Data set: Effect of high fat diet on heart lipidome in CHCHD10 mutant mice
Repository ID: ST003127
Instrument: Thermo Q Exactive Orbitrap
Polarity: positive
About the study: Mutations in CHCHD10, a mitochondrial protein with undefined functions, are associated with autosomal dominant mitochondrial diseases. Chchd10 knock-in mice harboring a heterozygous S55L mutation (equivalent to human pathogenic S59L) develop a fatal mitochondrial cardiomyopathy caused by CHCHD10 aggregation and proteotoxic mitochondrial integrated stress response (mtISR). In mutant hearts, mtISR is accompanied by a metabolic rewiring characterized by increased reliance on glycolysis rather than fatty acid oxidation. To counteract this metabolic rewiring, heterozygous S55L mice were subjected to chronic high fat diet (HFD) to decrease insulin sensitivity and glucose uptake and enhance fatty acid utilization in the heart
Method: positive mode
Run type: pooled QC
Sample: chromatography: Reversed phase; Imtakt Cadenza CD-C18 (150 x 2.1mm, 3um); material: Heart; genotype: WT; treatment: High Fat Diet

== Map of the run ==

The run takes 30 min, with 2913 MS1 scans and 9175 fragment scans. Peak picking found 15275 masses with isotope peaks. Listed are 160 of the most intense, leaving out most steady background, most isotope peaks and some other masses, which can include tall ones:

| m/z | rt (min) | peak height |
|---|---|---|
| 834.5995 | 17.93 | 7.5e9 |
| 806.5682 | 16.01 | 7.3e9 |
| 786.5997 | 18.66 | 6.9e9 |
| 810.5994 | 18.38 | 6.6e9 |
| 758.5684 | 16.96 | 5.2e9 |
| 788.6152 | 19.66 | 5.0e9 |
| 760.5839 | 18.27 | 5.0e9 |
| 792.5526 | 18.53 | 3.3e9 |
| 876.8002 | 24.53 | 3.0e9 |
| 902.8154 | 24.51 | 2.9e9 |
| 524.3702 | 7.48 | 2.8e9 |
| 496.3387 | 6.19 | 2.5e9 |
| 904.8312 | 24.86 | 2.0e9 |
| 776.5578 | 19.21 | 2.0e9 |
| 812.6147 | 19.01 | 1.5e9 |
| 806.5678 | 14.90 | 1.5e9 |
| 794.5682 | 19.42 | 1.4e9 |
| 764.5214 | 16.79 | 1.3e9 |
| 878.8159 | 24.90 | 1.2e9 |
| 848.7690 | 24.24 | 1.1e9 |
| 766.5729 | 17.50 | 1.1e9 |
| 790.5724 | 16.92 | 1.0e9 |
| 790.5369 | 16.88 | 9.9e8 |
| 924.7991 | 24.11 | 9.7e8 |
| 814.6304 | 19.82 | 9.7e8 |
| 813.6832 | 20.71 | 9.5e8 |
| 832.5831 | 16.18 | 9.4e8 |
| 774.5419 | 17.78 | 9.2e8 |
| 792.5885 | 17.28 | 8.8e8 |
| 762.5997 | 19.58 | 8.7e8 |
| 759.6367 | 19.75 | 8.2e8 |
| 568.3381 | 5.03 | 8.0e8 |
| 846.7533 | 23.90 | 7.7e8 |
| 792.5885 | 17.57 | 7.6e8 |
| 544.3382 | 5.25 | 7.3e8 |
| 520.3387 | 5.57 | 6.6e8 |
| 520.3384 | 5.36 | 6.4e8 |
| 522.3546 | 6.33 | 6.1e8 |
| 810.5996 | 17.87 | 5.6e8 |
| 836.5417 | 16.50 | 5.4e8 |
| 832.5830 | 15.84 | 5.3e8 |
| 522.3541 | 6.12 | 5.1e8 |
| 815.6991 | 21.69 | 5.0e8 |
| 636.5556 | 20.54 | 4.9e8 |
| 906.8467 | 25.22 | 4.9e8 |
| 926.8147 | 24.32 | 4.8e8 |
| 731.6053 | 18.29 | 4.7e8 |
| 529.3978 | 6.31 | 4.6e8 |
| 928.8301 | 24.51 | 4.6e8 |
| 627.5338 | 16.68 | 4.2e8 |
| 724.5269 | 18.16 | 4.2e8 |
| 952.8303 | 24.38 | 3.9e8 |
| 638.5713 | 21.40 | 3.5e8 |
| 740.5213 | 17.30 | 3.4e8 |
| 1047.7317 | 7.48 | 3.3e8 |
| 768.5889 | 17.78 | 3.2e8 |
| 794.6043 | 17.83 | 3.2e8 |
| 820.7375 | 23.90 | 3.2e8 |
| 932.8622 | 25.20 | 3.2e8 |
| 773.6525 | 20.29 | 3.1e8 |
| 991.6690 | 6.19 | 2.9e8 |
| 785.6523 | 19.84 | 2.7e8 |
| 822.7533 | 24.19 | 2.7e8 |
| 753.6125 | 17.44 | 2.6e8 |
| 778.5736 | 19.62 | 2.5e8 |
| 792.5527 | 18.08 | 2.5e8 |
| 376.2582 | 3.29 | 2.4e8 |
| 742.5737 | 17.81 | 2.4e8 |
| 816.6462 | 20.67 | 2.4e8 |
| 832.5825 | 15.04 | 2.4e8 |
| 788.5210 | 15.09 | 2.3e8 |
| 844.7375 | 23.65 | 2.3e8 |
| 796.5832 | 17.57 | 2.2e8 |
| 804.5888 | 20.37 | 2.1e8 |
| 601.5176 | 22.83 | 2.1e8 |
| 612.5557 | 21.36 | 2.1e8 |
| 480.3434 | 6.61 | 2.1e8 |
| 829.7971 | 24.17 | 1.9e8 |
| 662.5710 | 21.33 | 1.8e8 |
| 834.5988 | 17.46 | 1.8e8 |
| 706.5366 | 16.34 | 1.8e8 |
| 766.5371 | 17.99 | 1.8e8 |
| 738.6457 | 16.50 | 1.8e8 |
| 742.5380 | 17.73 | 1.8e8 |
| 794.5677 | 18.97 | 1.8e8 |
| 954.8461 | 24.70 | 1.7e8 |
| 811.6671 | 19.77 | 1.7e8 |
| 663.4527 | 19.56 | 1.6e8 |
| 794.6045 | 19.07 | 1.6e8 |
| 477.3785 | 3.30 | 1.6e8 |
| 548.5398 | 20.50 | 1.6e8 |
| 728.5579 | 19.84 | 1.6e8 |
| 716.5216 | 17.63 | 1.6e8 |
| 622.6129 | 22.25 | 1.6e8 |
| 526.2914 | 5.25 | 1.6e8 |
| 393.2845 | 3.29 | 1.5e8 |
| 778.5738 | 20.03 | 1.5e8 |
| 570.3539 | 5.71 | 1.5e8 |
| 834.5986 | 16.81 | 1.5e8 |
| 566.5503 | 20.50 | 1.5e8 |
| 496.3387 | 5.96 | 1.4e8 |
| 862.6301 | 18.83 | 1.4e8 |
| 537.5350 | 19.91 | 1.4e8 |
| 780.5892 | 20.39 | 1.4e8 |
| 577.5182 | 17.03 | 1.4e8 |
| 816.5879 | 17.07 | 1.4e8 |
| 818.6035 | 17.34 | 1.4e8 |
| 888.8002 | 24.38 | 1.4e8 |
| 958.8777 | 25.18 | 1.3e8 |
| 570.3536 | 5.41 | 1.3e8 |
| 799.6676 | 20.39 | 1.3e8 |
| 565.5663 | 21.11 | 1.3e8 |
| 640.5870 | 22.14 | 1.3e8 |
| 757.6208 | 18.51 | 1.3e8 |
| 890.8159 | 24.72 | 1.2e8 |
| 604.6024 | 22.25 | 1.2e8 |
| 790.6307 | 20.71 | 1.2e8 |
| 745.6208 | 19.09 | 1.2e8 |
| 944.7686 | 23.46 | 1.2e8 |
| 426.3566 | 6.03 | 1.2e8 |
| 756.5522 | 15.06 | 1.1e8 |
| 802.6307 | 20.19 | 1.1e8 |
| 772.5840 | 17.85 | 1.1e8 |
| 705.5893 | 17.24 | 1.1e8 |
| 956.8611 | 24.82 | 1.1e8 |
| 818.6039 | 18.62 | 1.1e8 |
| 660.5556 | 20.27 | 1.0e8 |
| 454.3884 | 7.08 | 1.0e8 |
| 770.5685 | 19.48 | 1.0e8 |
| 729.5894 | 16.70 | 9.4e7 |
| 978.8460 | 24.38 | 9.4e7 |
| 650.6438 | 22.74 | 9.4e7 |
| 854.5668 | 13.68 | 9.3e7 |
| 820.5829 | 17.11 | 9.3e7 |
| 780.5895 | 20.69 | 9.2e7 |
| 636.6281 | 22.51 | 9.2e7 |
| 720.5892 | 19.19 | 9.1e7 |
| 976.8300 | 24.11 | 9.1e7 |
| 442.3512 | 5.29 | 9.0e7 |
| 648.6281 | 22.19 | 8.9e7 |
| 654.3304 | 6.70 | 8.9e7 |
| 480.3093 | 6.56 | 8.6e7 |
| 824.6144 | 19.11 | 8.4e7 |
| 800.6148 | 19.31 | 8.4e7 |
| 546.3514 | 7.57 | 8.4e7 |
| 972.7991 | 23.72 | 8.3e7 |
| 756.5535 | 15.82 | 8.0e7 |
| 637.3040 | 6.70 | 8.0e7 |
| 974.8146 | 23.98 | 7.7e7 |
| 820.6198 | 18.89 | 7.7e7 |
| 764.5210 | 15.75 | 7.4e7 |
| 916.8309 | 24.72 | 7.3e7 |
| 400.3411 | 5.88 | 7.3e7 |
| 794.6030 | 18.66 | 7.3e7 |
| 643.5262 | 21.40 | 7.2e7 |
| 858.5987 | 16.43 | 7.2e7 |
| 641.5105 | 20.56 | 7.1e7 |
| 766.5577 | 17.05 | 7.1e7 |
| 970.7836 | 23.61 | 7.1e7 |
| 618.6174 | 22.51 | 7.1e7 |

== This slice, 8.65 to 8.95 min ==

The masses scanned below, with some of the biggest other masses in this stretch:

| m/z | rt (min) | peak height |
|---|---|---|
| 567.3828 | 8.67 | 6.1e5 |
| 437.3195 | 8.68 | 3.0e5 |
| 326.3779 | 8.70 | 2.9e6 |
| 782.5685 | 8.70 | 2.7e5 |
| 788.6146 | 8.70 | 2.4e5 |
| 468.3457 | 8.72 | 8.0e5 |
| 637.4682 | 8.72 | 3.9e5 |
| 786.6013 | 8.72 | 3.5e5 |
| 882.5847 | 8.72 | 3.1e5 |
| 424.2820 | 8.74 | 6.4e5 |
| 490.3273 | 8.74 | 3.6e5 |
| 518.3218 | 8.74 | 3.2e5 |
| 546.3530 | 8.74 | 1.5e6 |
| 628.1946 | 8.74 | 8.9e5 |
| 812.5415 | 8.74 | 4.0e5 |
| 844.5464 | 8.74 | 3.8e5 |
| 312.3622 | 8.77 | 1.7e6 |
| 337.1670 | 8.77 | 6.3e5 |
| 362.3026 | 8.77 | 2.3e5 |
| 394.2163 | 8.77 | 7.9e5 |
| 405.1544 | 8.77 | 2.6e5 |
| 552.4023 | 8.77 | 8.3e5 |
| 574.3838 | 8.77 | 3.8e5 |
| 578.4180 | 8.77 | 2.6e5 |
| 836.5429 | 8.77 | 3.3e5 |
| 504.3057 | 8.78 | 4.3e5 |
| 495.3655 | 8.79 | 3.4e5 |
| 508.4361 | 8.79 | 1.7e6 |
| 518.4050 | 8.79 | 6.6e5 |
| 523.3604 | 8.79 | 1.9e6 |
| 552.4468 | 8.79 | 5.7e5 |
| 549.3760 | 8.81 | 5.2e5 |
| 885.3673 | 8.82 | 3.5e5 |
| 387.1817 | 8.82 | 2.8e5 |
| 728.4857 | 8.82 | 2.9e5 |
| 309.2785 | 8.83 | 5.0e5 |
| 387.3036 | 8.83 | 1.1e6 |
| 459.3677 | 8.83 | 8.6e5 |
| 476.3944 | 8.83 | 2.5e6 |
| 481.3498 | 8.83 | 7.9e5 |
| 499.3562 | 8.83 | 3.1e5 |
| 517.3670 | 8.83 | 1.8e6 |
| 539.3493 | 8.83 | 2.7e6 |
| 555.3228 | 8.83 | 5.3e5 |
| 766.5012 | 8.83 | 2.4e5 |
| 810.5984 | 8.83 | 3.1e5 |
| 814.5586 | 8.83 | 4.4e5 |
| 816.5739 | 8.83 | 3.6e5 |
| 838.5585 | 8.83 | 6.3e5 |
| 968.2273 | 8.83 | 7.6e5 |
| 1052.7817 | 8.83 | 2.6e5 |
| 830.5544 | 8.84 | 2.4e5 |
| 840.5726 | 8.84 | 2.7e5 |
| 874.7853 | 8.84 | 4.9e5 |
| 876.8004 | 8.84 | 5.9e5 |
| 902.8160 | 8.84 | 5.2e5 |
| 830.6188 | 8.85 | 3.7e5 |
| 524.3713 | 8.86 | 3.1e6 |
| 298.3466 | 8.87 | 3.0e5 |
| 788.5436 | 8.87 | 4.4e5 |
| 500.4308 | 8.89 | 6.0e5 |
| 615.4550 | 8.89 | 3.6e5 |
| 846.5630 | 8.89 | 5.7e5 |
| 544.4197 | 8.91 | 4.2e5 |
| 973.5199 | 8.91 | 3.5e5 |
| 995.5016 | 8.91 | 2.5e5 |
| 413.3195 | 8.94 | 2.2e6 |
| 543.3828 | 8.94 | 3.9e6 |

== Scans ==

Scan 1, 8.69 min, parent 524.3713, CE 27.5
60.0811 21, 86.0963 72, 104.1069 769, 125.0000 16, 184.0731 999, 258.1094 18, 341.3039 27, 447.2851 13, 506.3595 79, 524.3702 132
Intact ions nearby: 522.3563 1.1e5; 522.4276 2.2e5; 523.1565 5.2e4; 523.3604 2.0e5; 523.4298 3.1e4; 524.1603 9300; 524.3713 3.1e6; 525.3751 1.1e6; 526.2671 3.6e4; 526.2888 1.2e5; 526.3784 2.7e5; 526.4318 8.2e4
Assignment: LPC 18:0, C26H54NO7P, [M+H]+; lysophosphatidylcholine by its class-specific fragments.
Assigned peaks: 524.3702 C26H55NO7P+ (precursor); 506.3595 C26H53NO6P+ (loss of H2O); 104.1069 C5H14NO+; 86.0963 C5H12N+

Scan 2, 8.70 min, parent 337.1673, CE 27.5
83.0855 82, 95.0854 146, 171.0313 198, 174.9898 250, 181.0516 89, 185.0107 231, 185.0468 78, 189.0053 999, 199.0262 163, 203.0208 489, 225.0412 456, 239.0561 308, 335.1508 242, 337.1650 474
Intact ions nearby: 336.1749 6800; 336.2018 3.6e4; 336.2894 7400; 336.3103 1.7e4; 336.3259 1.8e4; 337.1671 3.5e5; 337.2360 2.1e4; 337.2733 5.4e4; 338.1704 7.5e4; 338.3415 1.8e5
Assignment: Likely metal adduct ion.

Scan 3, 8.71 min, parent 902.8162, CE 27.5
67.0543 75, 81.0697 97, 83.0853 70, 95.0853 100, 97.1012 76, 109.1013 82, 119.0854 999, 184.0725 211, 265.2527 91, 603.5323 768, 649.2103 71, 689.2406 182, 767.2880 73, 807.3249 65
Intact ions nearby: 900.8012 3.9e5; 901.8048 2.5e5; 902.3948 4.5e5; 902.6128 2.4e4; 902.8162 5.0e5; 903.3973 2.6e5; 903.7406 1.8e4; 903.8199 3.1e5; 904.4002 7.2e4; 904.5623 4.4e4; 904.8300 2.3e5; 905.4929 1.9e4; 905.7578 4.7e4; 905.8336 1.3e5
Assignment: Likely formula C57H104O6 ([M+NH4]+, ion C57H108NO6+). The spectrum may be mixed.
Assigned peaks: 603.5323 C39H71O4+; 265.2527 C18H33O+; 119.0854 C9H11+; 109.1013 C8H13+; 97.1012 C7H13+; 95.0853 C7H11+; 83.0853 C6H11+; 81.0697 C6H9+; 67.0543 C5H7+

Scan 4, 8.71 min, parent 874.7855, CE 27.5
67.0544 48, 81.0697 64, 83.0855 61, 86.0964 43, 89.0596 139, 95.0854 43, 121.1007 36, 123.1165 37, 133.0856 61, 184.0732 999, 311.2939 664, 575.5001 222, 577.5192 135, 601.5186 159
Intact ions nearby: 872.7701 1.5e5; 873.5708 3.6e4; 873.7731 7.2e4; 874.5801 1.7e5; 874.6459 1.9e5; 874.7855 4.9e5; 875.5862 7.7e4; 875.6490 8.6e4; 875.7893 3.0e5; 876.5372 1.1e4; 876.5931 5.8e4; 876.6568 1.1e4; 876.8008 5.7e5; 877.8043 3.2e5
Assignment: triacylglycerol; TG 52:3; C55H100O6; [M+NH4]+. Only the total of carbons and double bonds is known.
Assigned peaks: 601.5186 C39H69O4+; 577.5192 C37H69O4+; 311.2939 C20H39O2+; 95.0854 C7H11+; 83.0855 C6H11+; 81.0697 C6H9+; 67.0544 C5H7+

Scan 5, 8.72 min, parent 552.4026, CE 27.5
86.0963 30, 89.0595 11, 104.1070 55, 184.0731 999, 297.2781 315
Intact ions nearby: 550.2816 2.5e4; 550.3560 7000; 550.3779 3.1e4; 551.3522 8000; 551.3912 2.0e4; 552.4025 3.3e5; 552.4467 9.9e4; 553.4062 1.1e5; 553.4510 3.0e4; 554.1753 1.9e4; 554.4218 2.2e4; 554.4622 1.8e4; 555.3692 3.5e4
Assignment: [M+H]+ of LPC 20:0, C28H58NO7P (rule-based lipid annotation). The spectrum gives chain length, not branching or attachment site.
Assigned peaks: 297.2781 C19H37O2+; 104.1070 C5H14NO+

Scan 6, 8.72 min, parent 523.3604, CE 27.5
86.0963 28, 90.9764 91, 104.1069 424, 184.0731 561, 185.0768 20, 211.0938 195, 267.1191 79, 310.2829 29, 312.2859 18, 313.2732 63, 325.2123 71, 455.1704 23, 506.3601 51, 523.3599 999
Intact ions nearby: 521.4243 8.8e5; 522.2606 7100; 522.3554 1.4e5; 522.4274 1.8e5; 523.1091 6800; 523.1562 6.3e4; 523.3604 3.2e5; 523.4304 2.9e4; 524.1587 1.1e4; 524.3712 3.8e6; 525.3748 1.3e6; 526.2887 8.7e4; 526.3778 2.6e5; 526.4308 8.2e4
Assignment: Fragments with one fitting formula: 104.1069 C5H14NO+, 86.0963 C5H12N+. Formula: undetermined. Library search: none.

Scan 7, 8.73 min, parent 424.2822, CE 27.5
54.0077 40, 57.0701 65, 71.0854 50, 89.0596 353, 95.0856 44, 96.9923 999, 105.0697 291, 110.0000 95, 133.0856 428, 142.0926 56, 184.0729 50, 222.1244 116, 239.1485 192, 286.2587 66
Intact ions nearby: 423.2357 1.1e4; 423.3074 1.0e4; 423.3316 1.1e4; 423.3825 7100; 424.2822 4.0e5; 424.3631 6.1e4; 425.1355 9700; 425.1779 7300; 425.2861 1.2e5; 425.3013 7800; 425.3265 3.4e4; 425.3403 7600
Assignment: Ion formula C22H43KNO4+; adduct and structure open. Another ion of the same compound would help confirm this.
Assigned peaks: 222.1244 C11H21KNO+; 110.0000 C3H5KNO+; 105.0697 C8H9+; 96.9923 C4HO3+; 95.0856 C7H11+; 71.0854 C5H11+; 57.0701 C4H9+

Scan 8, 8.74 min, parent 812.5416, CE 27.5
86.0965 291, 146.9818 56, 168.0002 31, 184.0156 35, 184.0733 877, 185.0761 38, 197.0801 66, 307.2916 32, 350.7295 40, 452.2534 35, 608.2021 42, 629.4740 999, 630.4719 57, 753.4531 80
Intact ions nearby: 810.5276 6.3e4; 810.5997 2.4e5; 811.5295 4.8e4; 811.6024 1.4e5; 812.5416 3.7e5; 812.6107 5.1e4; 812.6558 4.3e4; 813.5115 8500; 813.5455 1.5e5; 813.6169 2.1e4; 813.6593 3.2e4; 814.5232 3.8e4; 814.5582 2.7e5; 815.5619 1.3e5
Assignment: Ion formula C42H80NNaO10P+; adduct and structure open. Another ion of the same compound would help confirm this.
Assigned peaks: 197.0801 C10H13O4+; 146.9818 C2H5NaO4P+; 86.0965 C5H12N+

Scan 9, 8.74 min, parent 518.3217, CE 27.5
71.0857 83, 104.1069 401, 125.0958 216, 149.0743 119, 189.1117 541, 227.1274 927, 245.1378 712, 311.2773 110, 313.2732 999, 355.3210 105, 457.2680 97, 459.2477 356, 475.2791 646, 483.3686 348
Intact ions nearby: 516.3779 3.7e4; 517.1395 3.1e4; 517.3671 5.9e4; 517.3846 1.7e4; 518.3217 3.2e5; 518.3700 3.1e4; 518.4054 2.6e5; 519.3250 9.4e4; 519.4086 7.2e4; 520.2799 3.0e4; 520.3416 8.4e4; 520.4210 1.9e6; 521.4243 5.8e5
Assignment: A weak lead: LPE 19:0, C24H50NO7P, [M+Na]+. A better scan would help confirm this.
Assigned peaks: 475.2791 C22H45NaO7P+ (loss of C2H5N); 459.2477 C21H41NaO7P+ (loss of C3H9N); 457.2680 C22H43NaO6P+ (loss of C2H7NO); 355.3210 C22H43O3+; 313.2732 C19H37O3+; 227.1274 C12H19O4+; 189.1117 C9H17O4+; 125.0958 C8H13O+; 104.1069 C5H14NO+; 71.0857 C5H11+

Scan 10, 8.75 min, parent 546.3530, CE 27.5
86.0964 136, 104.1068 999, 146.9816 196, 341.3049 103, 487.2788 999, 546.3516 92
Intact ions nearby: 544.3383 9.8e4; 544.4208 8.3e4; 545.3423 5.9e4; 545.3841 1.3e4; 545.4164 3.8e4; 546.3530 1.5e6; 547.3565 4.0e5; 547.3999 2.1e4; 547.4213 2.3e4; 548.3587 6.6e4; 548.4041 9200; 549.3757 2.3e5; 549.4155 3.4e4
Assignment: LPC 18:0, C26H54NO7P, [M+Na]+ (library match).
Assigned peaks: 546.3516 C26H54NNaO7P+ (precursor); 487.2788 C23H45NaO7P+ (loss of C3H9N); 341.3049 C21H41O3+; 146.9816 C2H5NaO4P+; 104.1068 C5H14NO+; 86.0964 C5H12N+

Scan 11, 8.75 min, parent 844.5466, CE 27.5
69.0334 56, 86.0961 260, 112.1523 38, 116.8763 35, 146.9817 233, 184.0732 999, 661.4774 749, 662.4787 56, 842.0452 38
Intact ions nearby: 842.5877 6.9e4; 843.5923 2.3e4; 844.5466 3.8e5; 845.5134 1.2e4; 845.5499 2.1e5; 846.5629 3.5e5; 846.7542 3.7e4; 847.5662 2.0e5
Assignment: Ion formula probably C46H80NNaO9P+.
Assigned peaks: 146.9817 C2H5NaO4P+; 86.0961 C5H12N+; 69.0334 C4H5O+

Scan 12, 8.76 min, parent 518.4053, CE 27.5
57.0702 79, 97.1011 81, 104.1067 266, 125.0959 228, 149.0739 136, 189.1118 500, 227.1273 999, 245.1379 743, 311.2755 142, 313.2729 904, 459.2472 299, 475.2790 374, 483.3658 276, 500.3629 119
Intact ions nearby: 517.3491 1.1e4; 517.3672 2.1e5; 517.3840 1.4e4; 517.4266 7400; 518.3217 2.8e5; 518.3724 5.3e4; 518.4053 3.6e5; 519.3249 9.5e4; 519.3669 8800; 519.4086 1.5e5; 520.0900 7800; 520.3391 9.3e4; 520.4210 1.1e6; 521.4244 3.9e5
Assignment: Ion formula C28H56NO7+; adduct and structure open.
Assigned peaks: 483.3658 C28H51O6+ (loss of H2O + NH3); 313.2729 C19H37O3+; 245.1379 C12H21O5+; 227.1273 C12H19O4+; 189.1118 C9H17O4+; 125.0959 C8H13O+; 97.1011 C7H13+; 57.0702 C4H9+

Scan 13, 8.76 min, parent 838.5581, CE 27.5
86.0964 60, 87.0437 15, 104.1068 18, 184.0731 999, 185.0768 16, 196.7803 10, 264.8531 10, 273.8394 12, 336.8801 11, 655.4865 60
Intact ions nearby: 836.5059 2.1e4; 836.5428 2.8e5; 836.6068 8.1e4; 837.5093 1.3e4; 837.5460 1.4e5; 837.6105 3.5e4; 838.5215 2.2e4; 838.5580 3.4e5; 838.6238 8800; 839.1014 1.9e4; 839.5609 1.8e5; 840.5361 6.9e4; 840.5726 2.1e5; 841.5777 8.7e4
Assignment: Ion formula probably C44H82NNaO10P+. Another ion of the same compound would help confirm this.
Assigned peaks: 655.4865 C41H68O4P+; 86.0964 C5H12N+

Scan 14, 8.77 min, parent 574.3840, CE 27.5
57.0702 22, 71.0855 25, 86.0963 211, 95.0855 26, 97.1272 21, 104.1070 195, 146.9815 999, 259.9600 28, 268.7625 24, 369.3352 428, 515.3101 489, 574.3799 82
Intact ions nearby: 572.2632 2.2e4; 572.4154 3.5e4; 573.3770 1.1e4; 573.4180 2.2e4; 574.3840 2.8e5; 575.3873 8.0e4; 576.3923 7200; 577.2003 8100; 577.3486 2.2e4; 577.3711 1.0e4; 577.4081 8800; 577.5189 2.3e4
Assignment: Elutes with scan 5, and the two masses fit one molecule, C28H58NO7P, as [M+H]+ there and [M+Na]+ here. The ion is then C28H58NNaO7P+.
Assigned peaks: 574.3799 C28H58NNaO7P+ (precursor); 515.3101 C25H49NaO7P+ (loss of C3H9N); 369.3352 C23H45O3+; 146.9815 C2H5NaO4P+; 104.1070 C5H14NO+; 86.0963 C5H12N+
Possible structures for C28H58NO7P [M+Na]+ (probability): CC(C)CCCCCCCCCCCCCC(C)CC(=O)OCC(O)COP(=O)([O-])OCC[N+](C)(C)C, p=0.25; CCCCCCCCCCCCCCCCOC(C)(C)C(COP(=O)([O-])OCC[N+](C)(C)C)OC(C)=O, p=0.08; other, p=0.67

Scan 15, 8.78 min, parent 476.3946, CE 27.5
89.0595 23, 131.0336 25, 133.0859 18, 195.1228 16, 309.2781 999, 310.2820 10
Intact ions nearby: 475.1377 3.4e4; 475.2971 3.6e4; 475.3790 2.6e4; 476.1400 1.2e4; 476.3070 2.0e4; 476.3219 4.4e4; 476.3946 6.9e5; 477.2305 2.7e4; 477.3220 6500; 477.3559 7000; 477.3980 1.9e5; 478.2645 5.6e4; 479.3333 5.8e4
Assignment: Ion formula C26H54NO6+; adduct and structure open. Much of the strong signal is not assigned to this ion.

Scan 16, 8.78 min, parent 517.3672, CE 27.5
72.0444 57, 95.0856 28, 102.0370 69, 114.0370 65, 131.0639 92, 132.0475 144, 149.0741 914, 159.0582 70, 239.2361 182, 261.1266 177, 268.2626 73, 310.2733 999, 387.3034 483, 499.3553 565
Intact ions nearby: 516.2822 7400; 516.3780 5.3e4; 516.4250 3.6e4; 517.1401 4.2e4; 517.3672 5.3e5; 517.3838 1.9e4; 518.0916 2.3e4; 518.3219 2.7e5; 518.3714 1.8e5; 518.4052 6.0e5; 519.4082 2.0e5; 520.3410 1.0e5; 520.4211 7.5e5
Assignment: Likely formula C27H52N2O5S ([M+H]+, ion C27H53N2O5S+). Class: Fatty Acyls.
Assigned peaks: 499.3553 C27H51N2O4S+ (loss of H2O); 387.3034 C21H43N2O2S+; 310.2733 C19H36NO2+; 268.2626 C17H34NO+; 239.2361 C16H31O+; 159.0582 C6H11N2OS+; 149.0741 C5H13N2OS+; 132.0475 C5H10NOS+; 131.0639 C5H11N2S+; 114.0370 C5H8NS+; 102.0370 C4H8NS+; 72.0444 C3H6NO+
Possible structures for C27H52N2O5S [M+H]+ (probability): CCCCCCCCCCCCCCCC(=O)SCCNC(=O)CCNC(=O)C(O)C(C)(C)CO (in silico), p=0.14; CC(C)CCCCCCCCCCCCC(=O)SCCNC(=O)CCNC(=O)C(O)C(C)(C)CO (in silico), p=0.03; other, p=0.83

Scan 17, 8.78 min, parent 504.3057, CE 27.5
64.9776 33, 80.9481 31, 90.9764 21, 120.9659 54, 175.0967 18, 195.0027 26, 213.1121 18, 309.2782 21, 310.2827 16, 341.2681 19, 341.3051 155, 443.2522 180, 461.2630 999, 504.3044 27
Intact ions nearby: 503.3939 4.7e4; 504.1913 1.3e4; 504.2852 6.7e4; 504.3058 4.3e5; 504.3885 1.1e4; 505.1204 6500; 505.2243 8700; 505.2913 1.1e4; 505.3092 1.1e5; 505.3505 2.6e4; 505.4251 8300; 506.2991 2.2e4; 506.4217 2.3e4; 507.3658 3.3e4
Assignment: LPE 18:0, C23H48NO7P, [M+Na]+ (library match).
Assigned peaks: 504.3044 C23H48NNaO7P+ (precursor); 461.2630 C21H43NaO7P+ (loss of C2H5N); 443.2522 C21H41NaO6P+ (loss of C2H7NO); 341.3051 C21H41O3+; 195.0027 C3H9NaO6P+

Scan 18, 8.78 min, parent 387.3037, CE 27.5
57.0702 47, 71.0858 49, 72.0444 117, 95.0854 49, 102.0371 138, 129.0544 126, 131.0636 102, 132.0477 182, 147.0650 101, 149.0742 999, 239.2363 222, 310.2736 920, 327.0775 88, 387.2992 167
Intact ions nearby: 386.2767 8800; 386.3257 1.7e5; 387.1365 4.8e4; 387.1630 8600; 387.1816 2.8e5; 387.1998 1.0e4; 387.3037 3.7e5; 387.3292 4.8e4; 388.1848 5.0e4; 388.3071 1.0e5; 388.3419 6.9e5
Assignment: Comes out with scan 16, which has this ion among its fragments, so it may be a piece formed before the scan. Going by this scan only: Fragments with one fitting formula: 129.0544 C6H9O3+, 72.0444 C3H6NO+. Ranked ion formulas (unconfirmed): C21H43N2O2S+ 0.13. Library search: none. The spectrum may be mixed.

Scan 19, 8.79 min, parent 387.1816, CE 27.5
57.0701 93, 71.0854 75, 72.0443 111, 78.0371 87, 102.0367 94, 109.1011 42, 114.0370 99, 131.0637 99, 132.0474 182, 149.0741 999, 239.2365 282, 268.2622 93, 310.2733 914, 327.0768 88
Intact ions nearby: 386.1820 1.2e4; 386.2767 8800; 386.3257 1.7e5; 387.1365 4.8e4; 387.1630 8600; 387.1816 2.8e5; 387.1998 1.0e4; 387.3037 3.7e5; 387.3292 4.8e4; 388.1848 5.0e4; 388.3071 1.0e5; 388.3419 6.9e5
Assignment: Fragments with one fitting formula: 72.0443 C3H6NO+, 71.0854 C5H11+, 57.0701 C4H9+. Formula: undetermined. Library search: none. The spectrum may be mixed.

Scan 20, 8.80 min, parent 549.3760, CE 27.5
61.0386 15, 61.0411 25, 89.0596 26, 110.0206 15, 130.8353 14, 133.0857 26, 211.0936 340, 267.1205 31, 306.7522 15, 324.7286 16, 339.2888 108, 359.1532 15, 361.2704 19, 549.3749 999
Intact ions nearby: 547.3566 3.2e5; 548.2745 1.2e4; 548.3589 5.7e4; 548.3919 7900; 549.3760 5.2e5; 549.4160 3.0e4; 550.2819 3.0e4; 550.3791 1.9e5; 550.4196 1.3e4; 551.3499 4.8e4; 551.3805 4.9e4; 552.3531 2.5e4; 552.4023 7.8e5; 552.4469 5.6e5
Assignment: Ion formula probably C30H54NaO7+.
Assigned peaks: 549.3749 C30H54NaO7+ (precursor); 361.2704 C21H38NaO3+; 339.2888 C21H39O3+; 267.1205 C12H20NaO5+; 211.0936 C9H16NaO4+

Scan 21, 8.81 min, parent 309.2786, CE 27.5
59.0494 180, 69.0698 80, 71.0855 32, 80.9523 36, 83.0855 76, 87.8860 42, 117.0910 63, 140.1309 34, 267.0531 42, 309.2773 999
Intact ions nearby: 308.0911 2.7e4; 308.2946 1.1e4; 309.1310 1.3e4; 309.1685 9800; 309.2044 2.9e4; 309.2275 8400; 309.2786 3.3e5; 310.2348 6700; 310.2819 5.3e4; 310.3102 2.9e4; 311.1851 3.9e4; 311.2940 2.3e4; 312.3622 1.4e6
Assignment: Ion formula C20H37O2+; adduct and structure open.
Assigned peaks: 309.2773 C20H37O2+ (precursor); 117.0910 C6H13O2+; 83.0855 C6H11+; 71.0855 C5H11+; 69.0698 C5H9+; 59.0494 C3H7O+

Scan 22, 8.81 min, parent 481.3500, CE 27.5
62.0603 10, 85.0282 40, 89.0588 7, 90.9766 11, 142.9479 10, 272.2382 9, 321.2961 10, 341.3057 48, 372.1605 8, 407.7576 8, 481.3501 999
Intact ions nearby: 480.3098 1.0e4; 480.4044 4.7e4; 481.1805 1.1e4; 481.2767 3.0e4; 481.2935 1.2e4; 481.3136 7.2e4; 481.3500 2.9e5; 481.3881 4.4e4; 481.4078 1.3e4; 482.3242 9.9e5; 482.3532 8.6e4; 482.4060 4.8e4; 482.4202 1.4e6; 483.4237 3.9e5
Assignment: Appears at about the same time as scan 15, and the two masses fit one molecule, C26H50O6, as [M+NH4]+ there and [M+Na]+ here. That would make the ion C26H50NaO6+.
Assigned peaks: 481.3501 C26H50NaO6+ (precursor); 341.3057 C21H41O3+; 85.0282 C4H5O2+

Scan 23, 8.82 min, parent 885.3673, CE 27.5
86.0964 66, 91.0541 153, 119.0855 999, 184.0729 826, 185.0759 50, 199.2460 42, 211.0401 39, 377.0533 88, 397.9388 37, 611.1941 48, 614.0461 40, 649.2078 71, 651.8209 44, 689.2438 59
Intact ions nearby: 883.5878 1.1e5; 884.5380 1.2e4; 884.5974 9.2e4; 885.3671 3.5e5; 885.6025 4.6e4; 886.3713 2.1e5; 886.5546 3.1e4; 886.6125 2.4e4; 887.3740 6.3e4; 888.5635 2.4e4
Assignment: Fragments with one fitting formula: 119.0855 C9H11+, 91.0541 C7H7+, 86.0964 C5H12N+. Formula: undetermined. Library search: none.

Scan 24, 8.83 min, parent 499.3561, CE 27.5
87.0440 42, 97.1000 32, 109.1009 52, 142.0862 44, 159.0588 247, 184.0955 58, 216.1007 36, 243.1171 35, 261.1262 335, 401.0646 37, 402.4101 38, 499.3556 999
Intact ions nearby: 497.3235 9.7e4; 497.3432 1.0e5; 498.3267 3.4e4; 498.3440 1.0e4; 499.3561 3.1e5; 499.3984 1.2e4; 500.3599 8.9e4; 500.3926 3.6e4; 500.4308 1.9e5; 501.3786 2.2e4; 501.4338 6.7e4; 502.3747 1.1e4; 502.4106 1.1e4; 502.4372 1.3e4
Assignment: Appears at about the same time as scan 16, and the two masses fit one molecule, C27H52N2O5S, as [M+H]+ there and [M+H-H2O]+ here. The ion is then C27H51N2O4S+.
Assigned peaks: 499.3556 C27H51N2O4S+ (precursor); 159.0588 C6H11N2OS+; 142.0862 C7H12NO2+; 109.1009 C8H13+; 87.0440 C4H7O2+

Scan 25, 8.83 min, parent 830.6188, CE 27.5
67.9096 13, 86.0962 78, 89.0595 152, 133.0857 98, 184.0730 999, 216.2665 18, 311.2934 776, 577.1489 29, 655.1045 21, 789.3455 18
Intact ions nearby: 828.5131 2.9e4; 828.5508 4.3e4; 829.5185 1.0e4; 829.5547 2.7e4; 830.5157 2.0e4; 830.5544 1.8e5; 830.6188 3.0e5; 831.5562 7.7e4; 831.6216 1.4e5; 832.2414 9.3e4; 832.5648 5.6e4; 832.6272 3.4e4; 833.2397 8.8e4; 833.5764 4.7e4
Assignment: Fragments with one fitting formula: 133.0857 C6H13O3+, 89.0595 C4H9O2+, 86.0962 C5H12N+. Formula: undetermined. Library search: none.

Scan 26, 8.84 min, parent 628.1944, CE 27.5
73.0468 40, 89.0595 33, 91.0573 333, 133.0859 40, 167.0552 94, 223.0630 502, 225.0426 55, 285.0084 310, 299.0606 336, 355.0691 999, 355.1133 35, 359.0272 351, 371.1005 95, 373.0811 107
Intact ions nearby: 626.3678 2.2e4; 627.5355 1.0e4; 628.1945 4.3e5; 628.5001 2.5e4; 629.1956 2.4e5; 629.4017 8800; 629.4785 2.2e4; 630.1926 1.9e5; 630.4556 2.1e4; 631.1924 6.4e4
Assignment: Likely siloxane background ion.

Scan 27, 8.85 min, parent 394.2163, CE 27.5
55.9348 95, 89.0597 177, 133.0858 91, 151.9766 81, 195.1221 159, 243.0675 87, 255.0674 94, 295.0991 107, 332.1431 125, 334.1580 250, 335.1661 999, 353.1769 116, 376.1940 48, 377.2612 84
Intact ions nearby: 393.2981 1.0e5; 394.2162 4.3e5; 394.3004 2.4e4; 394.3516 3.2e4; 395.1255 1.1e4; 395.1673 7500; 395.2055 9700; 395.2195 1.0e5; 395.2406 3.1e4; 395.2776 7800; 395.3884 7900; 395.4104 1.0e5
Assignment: Fragments with one fitting formula: 133.0858 C6H13O3+, 89.0597 C4H9O2+. Formula: undetermined. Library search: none.

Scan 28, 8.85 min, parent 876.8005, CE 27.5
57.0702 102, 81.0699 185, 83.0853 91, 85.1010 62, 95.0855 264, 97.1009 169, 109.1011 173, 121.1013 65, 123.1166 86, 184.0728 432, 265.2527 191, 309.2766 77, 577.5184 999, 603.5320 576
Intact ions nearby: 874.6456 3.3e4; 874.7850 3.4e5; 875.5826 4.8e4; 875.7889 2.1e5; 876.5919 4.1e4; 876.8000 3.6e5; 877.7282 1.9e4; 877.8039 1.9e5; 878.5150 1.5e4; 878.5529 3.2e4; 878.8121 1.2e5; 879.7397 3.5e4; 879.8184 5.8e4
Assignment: [M+NH4]+ of TG 52:2, C55H102O6 (rule-based lipid annotation).
Assigned peaks: 603.5320 C39H71O4+; 577.5184 C37H69O4+; 265.2527 C18H33O+; 123.1166 C9H15+; 121.1013 C9H13+; 109.1011 C8H13+; 97.1009 C7H13+; 95.0855 C7H11+; 85.1010 C6H13+; 83.0853 C6H11+; 81.0699 C6H9+; 57.0702 C4H9+

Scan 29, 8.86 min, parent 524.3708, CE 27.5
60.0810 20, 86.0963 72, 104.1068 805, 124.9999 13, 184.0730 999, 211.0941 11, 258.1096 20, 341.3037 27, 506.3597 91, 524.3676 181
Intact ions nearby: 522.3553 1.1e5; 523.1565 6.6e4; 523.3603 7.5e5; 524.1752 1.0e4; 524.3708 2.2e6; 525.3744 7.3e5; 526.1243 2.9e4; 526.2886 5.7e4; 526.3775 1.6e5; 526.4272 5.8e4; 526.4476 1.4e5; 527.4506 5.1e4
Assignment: LPC 18:0, C26H54NO7P, [M+H]+; lysophosphatidylcholine by its class-specific fragments.
Assigned peaks: 524.3676 C26H55NO7P+ (precursor); 506.3597 C26H53NO6P+ (loss of H2O); 104.1068 C5H14NO+; 86.0963 C5H12N+

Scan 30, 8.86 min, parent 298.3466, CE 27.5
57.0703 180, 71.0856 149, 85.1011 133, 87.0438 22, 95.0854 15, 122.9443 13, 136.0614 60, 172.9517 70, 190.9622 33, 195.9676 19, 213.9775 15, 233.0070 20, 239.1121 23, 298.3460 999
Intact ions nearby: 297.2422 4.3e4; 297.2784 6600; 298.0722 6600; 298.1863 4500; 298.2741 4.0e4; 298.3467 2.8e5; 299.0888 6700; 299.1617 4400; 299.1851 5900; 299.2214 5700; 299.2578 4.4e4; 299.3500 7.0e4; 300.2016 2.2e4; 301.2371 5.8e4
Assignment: Ranked ion formulas (unconfirmed): C20H44N+ 0.65. Assuming C20H44N+: fragment formulas: 85.1011 C6H13+, 71.0856 C5H11+, 57.0703 C4H9+. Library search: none.

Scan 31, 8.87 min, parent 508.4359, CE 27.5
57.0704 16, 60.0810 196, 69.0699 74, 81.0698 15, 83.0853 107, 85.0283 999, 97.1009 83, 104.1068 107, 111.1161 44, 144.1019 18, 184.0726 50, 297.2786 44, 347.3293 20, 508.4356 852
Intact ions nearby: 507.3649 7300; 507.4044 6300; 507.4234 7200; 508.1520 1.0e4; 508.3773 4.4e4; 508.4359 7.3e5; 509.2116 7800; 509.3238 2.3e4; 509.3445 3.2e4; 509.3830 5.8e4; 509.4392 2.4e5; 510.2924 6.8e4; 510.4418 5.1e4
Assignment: Ion formula probably C31H58NO4+.
Assigned peaks: 508.4356 C31H58NO4+ (precursor); 297.2786 C19H37O2+; 111.1161 C8H15+; 104.1068 C5H14NO+; 97.1009 C7H13+; 85.0283 C4H5O2+; 83.0853 C6H11+; 69.0699 C5H9+; 60.0810 C3H10N+

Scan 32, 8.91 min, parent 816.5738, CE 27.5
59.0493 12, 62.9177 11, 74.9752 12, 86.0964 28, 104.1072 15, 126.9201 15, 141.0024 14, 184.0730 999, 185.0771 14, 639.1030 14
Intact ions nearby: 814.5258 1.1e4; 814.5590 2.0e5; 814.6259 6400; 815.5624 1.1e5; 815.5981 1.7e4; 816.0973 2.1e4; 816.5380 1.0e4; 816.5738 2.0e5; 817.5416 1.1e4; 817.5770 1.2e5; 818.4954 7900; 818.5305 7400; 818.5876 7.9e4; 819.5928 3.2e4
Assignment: Ion formula probably C44H83NO10P+. Class: Glycerophospholipids.

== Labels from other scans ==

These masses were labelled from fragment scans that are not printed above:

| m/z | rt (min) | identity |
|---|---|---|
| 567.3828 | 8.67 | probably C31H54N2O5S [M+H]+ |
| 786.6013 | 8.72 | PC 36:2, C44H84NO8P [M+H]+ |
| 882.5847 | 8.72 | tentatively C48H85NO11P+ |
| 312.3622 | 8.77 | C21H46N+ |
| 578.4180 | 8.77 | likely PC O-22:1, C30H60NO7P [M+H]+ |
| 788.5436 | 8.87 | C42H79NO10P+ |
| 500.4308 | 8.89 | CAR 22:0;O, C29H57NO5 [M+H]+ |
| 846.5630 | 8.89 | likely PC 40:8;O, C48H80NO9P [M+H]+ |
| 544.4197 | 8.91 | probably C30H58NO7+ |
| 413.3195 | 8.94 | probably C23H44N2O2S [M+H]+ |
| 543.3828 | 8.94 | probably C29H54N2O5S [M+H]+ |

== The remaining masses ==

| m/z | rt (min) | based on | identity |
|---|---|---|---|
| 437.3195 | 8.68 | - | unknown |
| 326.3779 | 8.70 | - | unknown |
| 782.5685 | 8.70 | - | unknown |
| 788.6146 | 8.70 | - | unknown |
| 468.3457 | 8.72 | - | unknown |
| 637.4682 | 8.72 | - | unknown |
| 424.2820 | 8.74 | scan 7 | probably C22H43KNO4+ |
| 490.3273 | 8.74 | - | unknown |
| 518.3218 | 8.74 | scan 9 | tentatively LPE 19:0, C24H50NO7P [M+Na]+ |
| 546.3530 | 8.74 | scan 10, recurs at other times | putatively LPC 18:0, C26H54NO7P [M+Na]+ (perhaps background, or a peak's tail) |
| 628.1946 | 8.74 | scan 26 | probably a siloxane background ion |
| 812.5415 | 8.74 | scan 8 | probably C42H80NNaO10P+ |
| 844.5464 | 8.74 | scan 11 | tentatively C46H80NNaO9P+ |
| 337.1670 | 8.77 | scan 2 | probably a metal adduct ion |
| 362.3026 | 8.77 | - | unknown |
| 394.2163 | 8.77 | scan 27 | unknown |
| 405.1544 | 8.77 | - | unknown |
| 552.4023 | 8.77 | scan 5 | LPC 20:0, C28H58NO7P [M+H]+ |
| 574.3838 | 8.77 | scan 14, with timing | probably [M+Na]+ of the molecule that gives 552.4023 (LPC 20:0) |
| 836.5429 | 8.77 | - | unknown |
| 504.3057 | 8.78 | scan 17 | putatively LPE 18:0, C23H48NO7P [M+Na]+ |
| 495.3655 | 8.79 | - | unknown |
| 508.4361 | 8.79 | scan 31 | tentatively C31H58NO4+ |
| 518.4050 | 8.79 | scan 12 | C28H56NO7+ |
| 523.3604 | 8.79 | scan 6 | unknown |
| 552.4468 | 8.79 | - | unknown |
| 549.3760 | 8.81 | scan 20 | tentatively C30H54NaO7+ |
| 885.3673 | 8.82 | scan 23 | unknown |
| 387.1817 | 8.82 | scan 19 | unknown |
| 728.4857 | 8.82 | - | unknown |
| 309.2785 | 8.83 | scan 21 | C20H37O2+ |
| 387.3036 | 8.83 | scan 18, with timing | probably an in-source fragment of the molecule that gives 517.3670 (C27H52N2O5S) |
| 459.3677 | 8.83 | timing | probably [M+H]+ of the molecule that gives 481.3498 (C26H50O6) |
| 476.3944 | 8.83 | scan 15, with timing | probably [M+NH4]+ of the molecule that gives 481.3498 (C26H50O6) |
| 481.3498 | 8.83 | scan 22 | probably C26H50O6 [M+Na]+ |
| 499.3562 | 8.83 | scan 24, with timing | probably [M+H-H2O]+ of the molecule that gives 517.3670 (C27H52N2O5S) |
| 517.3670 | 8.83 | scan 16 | probably C27H52N2O5S [M+H]+ |
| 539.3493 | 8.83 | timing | probably [M+Na]+ of the molecule that gives 517.3670 (C27H52N2O5S) |
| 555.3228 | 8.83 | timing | probably [M+K]+ of the molecule that gives 517.3670 (C27H52N2O5S) |
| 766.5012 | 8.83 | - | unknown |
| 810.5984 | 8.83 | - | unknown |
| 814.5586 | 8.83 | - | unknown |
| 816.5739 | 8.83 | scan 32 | tentatively C44H83NO10P+ |
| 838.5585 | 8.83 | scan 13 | tentatively C44H82NNaO10P+ |
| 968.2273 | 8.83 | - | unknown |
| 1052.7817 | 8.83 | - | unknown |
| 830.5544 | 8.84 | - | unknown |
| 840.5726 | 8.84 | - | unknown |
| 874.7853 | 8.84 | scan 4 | TG 52:3, C55H100O6 [M+NH4]+ |
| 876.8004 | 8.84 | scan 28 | TG 52:2, C55H102O6 [M+NH4]+ |
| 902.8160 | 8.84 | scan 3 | probably C57H104O6 [M+NH4]+ (the spectrum may be mixed) |
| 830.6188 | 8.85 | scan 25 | unknown |
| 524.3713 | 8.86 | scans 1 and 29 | LPC 18:0, C26H54NO7P [M+H]+ |
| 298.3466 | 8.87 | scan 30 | unknown |
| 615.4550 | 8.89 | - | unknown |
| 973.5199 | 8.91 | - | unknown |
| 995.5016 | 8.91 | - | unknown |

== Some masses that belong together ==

- At 8.77 min, 2 masses probably come from one molecule, LPC 20:0 (C28H58NO7P): 552.4023 [M+H]+ and 574.3838 [M+Na]+.
- At 8.83 min, 5 masses probably come from one molecule, C27H52N2O5S: 517.3670 [M+H]+, 539.3493 [M+Na]+, 555.3228 [M+K]+, 499.3562 [M+H-H2O]+ and 387.3036 fragment.
- At 8.83 min, 3 masses probably come from one molecule, C26H50O6: 481.3498 [M+Na]+, 459.3677 [M+H]+ and 476.3944 [M+NH4]+.